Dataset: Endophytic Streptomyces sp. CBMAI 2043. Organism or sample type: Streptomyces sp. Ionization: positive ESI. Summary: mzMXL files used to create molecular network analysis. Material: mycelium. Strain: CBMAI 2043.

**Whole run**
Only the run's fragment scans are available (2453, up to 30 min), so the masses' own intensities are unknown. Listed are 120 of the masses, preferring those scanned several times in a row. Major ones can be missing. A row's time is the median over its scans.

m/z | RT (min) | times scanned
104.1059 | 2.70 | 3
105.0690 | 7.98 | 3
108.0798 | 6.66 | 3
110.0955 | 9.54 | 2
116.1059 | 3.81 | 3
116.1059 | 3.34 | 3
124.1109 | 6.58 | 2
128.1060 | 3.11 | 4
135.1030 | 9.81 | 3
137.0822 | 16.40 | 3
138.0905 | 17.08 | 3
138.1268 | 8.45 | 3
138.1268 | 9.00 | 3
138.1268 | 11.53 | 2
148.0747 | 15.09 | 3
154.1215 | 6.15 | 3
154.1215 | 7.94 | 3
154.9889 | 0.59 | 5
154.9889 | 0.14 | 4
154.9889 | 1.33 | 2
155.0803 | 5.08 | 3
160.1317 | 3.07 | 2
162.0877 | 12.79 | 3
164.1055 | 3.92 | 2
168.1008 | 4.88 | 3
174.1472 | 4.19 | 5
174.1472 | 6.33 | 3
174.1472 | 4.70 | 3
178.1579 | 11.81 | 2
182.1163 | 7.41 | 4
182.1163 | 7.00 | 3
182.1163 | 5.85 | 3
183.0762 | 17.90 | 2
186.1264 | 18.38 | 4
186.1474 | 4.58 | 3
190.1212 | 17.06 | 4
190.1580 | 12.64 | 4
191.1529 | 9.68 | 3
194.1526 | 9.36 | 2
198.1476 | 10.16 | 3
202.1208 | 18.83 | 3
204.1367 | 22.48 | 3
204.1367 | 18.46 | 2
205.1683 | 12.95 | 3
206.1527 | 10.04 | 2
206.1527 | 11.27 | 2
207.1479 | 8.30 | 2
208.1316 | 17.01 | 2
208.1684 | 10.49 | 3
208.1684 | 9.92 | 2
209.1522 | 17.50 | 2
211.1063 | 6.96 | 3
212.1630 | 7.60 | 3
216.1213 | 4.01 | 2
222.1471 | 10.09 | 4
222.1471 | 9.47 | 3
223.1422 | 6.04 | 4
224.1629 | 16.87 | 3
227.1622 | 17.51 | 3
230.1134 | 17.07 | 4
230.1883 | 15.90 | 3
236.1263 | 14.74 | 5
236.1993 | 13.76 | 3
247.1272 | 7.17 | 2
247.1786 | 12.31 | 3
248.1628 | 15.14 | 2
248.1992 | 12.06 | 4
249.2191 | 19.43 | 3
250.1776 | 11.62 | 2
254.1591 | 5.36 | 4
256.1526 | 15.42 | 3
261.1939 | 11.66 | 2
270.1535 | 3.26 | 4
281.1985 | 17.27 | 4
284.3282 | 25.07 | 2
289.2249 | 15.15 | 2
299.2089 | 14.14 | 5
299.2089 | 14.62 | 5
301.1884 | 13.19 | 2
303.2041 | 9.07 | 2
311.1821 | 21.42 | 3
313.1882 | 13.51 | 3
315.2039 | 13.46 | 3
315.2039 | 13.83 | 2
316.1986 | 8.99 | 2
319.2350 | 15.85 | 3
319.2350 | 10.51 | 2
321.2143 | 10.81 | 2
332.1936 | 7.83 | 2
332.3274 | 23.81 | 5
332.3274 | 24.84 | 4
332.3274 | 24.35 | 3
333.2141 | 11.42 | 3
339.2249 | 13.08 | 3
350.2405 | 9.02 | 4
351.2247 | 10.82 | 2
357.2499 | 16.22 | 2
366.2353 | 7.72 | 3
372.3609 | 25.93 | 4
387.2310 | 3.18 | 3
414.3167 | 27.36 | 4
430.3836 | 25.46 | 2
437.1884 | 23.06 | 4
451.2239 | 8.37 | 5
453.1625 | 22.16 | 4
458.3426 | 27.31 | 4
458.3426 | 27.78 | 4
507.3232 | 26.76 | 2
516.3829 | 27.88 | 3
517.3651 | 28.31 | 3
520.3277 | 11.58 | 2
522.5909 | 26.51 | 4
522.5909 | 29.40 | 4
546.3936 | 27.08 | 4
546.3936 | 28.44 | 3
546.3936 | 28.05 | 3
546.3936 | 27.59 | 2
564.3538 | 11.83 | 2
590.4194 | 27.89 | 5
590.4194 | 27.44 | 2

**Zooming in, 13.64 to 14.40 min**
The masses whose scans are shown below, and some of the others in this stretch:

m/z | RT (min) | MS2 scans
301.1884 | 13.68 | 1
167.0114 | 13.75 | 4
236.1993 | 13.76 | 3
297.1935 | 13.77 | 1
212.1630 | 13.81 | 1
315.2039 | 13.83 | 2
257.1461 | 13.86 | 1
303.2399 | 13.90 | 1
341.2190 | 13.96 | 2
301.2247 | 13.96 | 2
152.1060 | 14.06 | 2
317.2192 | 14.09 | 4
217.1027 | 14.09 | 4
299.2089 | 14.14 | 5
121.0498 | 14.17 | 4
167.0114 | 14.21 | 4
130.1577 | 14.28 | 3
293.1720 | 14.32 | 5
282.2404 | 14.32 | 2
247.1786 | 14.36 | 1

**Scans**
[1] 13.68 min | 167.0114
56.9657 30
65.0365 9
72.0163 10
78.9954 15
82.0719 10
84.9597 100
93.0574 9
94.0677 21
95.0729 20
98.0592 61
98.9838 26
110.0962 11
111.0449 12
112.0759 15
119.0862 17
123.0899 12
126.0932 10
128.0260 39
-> No annotation.

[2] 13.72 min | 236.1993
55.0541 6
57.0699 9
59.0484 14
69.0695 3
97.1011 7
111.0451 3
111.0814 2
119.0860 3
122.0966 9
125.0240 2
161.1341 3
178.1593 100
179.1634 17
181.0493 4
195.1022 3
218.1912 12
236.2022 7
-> The ion is C15H26NO+.
Peak assignments: 55.0541 C4H7+; 57.0699 C4H9+; 59.0484 C3H7O+; 97.1011 C7H13+; 122.0966 C8H12N+; 178.1593 C12H20N+; 218.1912 C15H24N+; 236.2022 C15H26NO+ precursor

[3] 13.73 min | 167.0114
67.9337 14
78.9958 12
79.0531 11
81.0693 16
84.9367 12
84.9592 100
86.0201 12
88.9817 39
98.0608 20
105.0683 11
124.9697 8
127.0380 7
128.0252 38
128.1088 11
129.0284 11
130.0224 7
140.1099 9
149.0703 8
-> Unknown.

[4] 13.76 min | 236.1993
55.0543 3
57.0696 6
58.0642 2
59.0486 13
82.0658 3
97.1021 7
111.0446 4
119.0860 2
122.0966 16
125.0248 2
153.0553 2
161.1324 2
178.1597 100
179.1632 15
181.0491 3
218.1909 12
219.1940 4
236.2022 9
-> The ion is C15H26NO+.
Peak assignments: 57.0696 C4H9+; 59.0486 C3H7O+; 97.1021 C7H13+; 122.0966 C8H12N+; 178.1597 C12H20N+; 218.1909 C15H24N+; 236.2022 C15H26NO+ precursor

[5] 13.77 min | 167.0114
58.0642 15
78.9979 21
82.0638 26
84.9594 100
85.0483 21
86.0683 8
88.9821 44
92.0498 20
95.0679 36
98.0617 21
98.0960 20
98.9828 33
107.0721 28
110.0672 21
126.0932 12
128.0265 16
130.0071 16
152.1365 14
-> Low-mass fragments fit 92.0498 C6H6N+.

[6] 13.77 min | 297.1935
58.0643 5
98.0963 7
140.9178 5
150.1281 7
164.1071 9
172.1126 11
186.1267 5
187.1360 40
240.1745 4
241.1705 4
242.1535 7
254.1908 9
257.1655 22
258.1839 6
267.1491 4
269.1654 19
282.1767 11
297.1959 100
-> Neutral losses: C2H4 to 269.1654, HNCO to 254.1908. Tentative formulas, best first: C19H25N2O+ 0.62. Top candidate: [M+H]+ of C19H24N2O. Assuming C19H25N2O+: fragments: 269.1654 C17H21N2O+, 267.1491 C17H19N2O+, 257.1655 C16H21N2O+, 254.1908 C18H24N+, 242.1535 C16H20NO+, 241.1705 C16H21N2+, 240.1745 C17H22N+, 172.1126 C12H14N+, 164.1071 C10H14NO+, 150.1281 C10H16N+, 98.0963 C6H12N+, 58.0643 C3H8N+.

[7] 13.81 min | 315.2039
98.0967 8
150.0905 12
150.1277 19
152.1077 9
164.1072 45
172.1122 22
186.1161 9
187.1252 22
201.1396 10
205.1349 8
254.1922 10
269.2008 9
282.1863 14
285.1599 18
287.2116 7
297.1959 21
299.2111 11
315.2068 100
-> Neutral losses: H2O to 297.1959, CO to 287.2116, CH2O2 to 269.2008. Low-mass fragments fit 164.1072 C10H14NO+, 152.1077 C9H14NO+, 150.1277 C10H16N+, 98.0967 C6H12N+.

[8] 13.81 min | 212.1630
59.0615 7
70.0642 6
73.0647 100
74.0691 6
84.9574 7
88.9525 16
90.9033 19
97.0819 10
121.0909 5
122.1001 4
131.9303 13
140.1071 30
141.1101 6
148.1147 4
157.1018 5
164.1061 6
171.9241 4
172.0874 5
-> The ion is C12H22NO2+.
Peak assignments: 70.0642 C4H8N+; 73.0647 C4H9O+; 140.1071 C8H14NO+; 164.1061 C10H14NO+

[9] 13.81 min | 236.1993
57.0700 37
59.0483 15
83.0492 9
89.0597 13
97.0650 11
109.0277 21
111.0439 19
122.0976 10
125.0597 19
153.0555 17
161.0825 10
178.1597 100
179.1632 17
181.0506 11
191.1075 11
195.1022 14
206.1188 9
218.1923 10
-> Ion formula probably C15H26NO+.
Peak assignments: 57.0700 C4H9+; 59.0483 C3H7O+; 83.0492 C5H7O+; 97.0650 C6H9O+; 178.1597 C12H20N+

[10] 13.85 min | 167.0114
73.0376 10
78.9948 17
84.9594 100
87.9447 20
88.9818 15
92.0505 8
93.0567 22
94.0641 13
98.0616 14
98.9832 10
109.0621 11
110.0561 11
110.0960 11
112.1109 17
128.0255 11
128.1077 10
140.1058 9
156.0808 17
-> Not annotated.

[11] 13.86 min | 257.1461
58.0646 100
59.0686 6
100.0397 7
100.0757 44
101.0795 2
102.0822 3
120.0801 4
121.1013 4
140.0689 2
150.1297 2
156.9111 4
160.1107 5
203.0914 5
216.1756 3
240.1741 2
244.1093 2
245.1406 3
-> Low-mass fragments fit 100.0757 C5H10NO+, 58.0646 C3H8N+. Tentative formulas, best first: C12H21N2O4+ 0.11.

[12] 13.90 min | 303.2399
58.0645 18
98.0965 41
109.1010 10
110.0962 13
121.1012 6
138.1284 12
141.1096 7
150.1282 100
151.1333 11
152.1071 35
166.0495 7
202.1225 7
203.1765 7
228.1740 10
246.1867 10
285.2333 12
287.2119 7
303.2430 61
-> C19H31N2O+; most likely C19H30N2O as [M+H]+. No structure assigned.
Peak assignments: 58.0645 C3H8N+; 98.0965 C6H12N+; 109.1010 C8H13+; 110.0962 C7H12N+; 121.1012 C9H13+; 138.1284 C9H16N+; 150.1282 C10H16N+; 152.1071 C9H14NO+; 202.1225 C13H16NO+; 228.1740 C16H22N+; 285.2333 C19H29N2+; 287.2119 C18H27N2O+; 303.2430 C19H31N2O+ precursor

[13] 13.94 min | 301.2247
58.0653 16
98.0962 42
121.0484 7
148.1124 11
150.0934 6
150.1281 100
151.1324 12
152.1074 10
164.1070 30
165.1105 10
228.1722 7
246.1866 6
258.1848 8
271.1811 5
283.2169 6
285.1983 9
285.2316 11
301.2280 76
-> Ion formula probably C19H29N2O+.
Peak assignments: 58.0653 C3H8N+; 98.0962 C6H12N+; 148.1124 C10H14N+; 150.1281 C10H16N+; 152.1074 C9H14NO+; 164.1070 C10H14NO+; 246.1866 C16H24NO+; 258.1848 C17H24NO+; 271.1811 C17H23N2O+; 283.2169 C19H27N2+; 301.2280 C19H29N2O+ precursor

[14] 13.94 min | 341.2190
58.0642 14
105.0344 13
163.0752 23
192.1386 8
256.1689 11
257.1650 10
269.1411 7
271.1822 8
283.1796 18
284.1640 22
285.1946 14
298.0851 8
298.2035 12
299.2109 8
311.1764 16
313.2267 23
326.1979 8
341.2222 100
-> Ion formula probably C21H29N2O2+.
Peak assignments: 58.0642 C3H8N+; 105.0344 C7H5O+; 163.0752 C10H11O2+; 192.1386 C12H18NO+; 256.1689 C17H22NO+; 257.1650 C16H21N2O+; 269.1411 C17H19NO2+•; 283.1796 C18H23N2O+; 284.1640 C18H22NO2+; 298.2035 C19H26N2O+•; 299.2109 C19H27N2O+; 311.1764 C19H23N2O2+; 313.2267 C20H29N2O+; 326.1979 C20H26N2O2+•; 341.2222 C21H29N2O2+ precursor

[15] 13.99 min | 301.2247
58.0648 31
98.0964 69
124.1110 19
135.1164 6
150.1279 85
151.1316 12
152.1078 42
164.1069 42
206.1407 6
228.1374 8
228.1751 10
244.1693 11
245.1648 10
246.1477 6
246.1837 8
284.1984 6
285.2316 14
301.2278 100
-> Ion formula probably C19H29N2O+.
Peak assignments: 58.0648 C3H8N+; 98.0964 C6H12N+; 135.1164 C10H15+; 150.1279 C10H16N+; 152.1078 C9H14NO+; 164.1069 C10H14NO+; 228.1374 C15H18NO+; 228.1751 C16H22N+; 244.1693 C16H22NO+; 245.1648 C15H21N2O+; 301.2278 C19H29N2O+ precursor

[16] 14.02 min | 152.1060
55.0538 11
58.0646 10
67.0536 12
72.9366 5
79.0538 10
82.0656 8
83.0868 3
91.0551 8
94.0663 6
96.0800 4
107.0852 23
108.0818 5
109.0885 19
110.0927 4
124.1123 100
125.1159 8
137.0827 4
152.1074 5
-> C9H14NO+; most likely C9H13NO as [M+H]+. No structure assigned.
Peak assignments: 55.0538 C4H7+; 58.0646 C3H8N+; 67.0536 C5H7+; 79.0538 C6H7+; 82.0656 C5H8N+; 91.0551 C7H7+; 96.0800 C6H10N+; 107.0852 C8H11+; 108.0818 C7H10N+; 124.1123 C8H14N+; 152.1074 C9H14NO+ precursor

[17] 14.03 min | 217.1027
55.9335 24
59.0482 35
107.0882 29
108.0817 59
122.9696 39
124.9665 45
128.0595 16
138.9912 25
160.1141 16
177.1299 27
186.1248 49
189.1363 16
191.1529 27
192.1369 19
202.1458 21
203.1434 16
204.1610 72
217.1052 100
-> Low-mass fragments fit 108.0817 C7H10N+.

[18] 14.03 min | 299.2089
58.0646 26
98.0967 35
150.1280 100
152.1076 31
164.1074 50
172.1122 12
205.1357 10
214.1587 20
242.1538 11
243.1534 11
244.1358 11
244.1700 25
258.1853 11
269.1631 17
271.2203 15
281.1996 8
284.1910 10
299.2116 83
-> The ion is best explained as C19H27N2O+.
Peak assignments: 58.0646 C3H8N+; 98.0967 C6H12N+; 150.1280 C10H16N+; 152.1076 C9H14NO+; 164.1074 C10H14NO+; 172.1122 C12H14N+; 214.1587 C15H20N+; 242.1538 C16H20NO+; 244.1700 C16H22NO+; 258.1853 C17H24NO+; 299.2116 C19H27N2O+ precursor

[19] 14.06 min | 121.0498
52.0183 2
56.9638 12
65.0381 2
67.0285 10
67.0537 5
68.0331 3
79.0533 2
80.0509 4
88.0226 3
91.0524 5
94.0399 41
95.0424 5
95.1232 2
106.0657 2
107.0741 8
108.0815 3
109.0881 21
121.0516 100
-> C5H5N4+; most likely C5H4N4 as [M+H]+. No structure assigned.

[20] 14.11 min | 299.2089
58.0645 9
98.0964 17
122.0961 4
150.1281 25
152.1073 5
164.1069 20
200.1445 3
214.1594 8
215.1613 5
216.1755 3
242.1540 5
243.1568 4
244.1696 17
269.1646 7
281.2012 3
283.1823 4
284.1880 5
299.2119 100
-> Level 4: C19H27N2O+.
Peak assignments: 58.0645 C3H8N+; 98.0964 C6H12N+; 122.0961 C8H12N+; 150.1281 C10H16N+; 152.1073 C9H14NO+; 164.1069 C10H14NO+; 200.1445 C14H18N+; 214.1594 C15H20N+; 216.1755 C15H22N+; 242.1540 C16H20NO+; 244.1696 C16H22NO+; 269.1646 C17H21N2O+; 281.2012 C19H25N2+; 284.1880 C18H24N2O+•; 299.2119 C19H27N2O+ precursor

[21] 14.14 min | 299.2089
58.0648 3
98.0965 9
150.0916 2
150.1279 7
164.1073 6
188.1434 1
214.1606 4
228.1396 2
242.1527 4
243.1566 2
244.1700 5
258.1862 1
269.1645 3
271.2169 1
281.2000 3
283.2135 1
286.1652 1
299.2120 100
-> Formula only (level 4): ion C19H27N2O+; adduct uncertain.
Peak assignments: 58.0648 C3H8N+; 98.0965 C6H12N+; 150.0916 C9H12NO+; 150.1279 C10H16N+; 164.1073 C10H14NO+; 188.1434 C13H18N+; 228.1396 C15H18NO+; 244.1700 C16H22NO+; 258.1862 C17H24NO+; 269.1645 C17H21N2O+; 271.2169 C18H27N2+; 281.2000 C19H25N2+; 299.2120 C19H27N2O+ precursor

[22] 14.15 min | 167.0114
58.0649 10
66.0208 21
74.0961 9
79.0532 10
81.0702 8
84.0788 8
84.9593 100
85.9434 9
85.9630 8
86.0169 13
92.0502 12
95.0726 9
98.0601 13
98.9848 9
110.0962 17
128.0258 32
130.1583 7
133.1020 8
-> Not annotated.

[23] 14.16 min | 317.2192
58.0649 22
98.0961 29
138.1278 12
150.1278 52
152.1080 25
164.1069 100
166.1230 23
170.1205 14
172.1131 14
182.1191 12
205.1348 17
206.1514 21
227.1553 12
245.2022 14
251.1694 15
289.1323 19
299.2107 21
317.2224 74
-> Neutral losses: H2O to 299.2107. Tentative formulas, best first: C19H29N2O2+ 0.79. Top candidate: [M+H]+ of C19H28N2O2. Assuming C19H29N2O2+: peaks explained: 299.2107 C19H27N2O+, 245.2022 C16H25N2+, 227.1553 C15H19N2+, 172.1131 C12H14N+, 166.1230 C10H16NO+, 164.1069 C10H14NO+, 152.1080 C9H14NO+, 150.1278 C10H16N+, 138.1278 C9H16N+, 98.0961 C6H12N+, 58.0649 C3H8N+.

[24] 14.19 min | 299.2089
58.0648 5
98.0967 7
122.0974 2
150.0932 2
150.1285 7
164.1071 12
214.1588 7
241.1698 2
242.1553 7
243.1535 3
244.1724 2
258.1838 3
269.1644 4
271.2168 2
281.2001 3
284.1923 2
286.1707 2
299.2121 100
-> The ion is best explained as C19H27N2O+.
Peak assignments: 58.0648 C3H8N+; 98.0967 C6H12N+; 122.0974 C8H12N+; 150.1285 C10H16N+; 164.1071 C10H14NO+; 214.1588 C15H20N+; 241.1698 C16H21N2+; 242.1553 C16H20NO+; 269.1644 C17H21N2O+; 271.2168 C18H27N2+; 281.2001 C19H25N2+; 299.2121 C19H27N2O+ precursor

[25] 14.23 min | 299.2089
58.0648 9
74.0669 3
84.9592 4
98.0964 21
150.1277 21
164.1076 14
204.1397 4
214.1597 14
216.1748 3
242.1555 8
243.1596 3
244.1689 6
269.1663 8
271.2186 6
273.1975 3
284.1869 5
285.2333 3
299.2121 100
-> The ion is best explained as C19H27N2O+.
Peak assignments: 58.0648 C3H8N+; 98.0964 C6H12N+; 150.1277 C10H16N+; 164.1076 C10H14NO+; 214.1597 C15H20N+; 216.1748 C15H22N+; 244.1689 C16H22NO+; 269.1663 C17H21N2O+; 273.1975 C17H25N2O+; 299.2121 C19H27N2O+ precursor

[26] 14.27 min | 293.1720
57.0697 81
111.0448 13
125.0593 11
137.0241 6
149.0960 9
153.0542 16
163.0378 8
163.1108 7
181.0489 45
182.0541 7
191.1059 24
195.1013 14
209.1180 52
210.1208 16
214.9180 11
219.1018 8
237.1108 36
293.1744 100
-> Tentative formulas, best first: C17H25O4+ 0.71. Top candidate: [M+H]+ of C17H24O4. Assuming C17H25O4+: fragments: 219.1018 C13H15O3+, 209.1180 C12H17O3+, 195.1013 C11H15O3+, 191.1059 C12H15O2+, 181.0489 C9H9O4+, 163.1108 C11H15O+, 153.0542 C8H9O3+, 149.0960 C10H13O+, 137.0241 C7H5O3+, 125.0593 C7H9O2+, 111.0448 C6H7O2+, 57.0697 C4H9+. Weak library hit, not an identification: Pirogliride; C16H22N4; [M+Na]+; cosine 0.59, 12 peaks.

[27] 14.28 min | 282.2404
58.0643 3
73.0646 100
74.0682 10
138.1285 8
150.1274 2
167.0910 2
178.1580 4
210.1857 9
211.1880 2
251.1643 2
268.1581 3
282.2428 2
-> The ion is C17H32NO2+.
Peak assignments: 73.0646 C4H9O+; 138.1285 C9H16N+; 210.1857 C13H24NO+; 282.2428 C17H32NO2+ precursor

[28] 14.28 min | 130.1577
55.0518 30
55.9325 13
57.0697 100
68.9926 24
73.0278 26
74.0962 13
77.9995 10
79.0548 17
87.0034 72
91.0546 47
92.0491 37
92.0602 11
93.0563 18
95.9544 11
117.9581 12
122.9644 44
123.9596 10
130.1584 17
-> The ion is C8H20N+. Much of the strong signal is not assigned to this ion.

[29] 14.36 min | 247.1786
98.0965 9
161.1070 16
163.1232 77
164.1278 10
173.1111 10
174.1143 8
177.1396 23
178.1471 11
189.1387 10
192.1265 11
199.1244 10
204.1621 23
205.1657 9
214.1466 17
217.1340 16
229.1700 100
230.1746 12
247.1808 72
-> C15H23N2O+; most likely C15H22N2O as [M+H]+. No structure assigned.
Peak assignments: 98.0965 C6H12N+; 161.1070 C10H13N2+; 163.1232 C10H15N2+; 177.1396 C11H17N2+; 178.1471 C11H18N2+•; 189.1387 C12H17N2+; 192.1265 C11H16N2O+•; 204.1621 C13H20N2+•; 214.1466 C14H18N2+•; 217.1340 C13H17N2O+; 229.1700 C15H21N2+; 247.1808 C15H23N2O+ precursor

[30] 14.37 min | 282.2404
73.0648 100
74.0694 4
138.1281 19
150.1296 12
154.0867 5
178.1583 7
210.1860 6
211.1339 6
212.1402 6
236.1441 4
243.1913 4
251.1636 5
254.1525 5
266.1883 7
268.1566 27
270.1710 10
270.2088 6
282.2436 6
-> The ion is C17H32NO2+.
Peak assignments: 73.0648 C4H9O+; 138.1281 C9H16N+; 154.0867 C8H12NO2+; 178.1583 C12H20N+; 210.1860 C13H24NO+; 282.2436 C17H32NO2+ precursor

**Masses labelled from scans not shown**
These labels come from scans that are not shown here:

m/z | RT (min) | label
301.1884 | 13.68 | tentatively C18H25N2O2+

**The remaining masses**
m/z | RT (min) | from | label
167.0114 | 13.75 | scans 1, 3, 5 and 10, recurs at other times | no label (perhaps background, or a peak's tail)
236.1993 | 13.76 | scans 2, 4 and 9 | C15H26NO+
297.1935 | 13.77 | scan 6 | no label
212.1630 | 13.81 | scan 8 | C12H22NO2+
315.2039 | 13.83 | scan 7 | no label
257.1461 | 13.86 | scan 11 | no label
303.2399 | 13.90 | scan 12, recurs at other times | probably C19H30N2O [M+H]+ (perhaps background, or a peak's tail)
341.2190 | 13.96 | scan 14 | tentatively C21H29N2O2+
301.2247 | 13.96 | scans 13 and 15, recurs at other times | tentatively C19H29N2O+ (perhaps background, or a peak's tail)
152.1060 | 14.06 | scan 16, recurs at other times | probably C9H13NO [M+H]+ (perhaps background, or a peak's tail)
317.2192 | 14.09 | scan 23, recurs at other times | no label (perhaps background, or a peak's tail)
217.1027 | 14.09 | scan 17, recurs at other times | no label (perhaps background, or a peak's tail)
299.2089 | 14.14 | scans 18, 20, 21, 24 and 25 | C19H27N2O+
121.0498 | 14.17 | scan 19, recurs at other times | probably C5H4N4 [M+H]+ (perhaps background, or a peak's tail)
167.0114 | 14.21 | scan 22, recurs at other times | no label (perhaps background, or a peak's tail)
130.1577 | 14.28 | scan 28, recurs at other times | probably C8H20N+ (the spectrum may be mixed) (perhaps background, or a peak's tail)
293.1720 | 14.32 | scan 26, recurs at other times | no label (perhaps background, or a peak's tail)
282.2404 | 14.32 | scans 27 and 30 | C17H32NO2+
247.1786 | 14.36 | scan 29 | probably C15H22N2O [M+H]+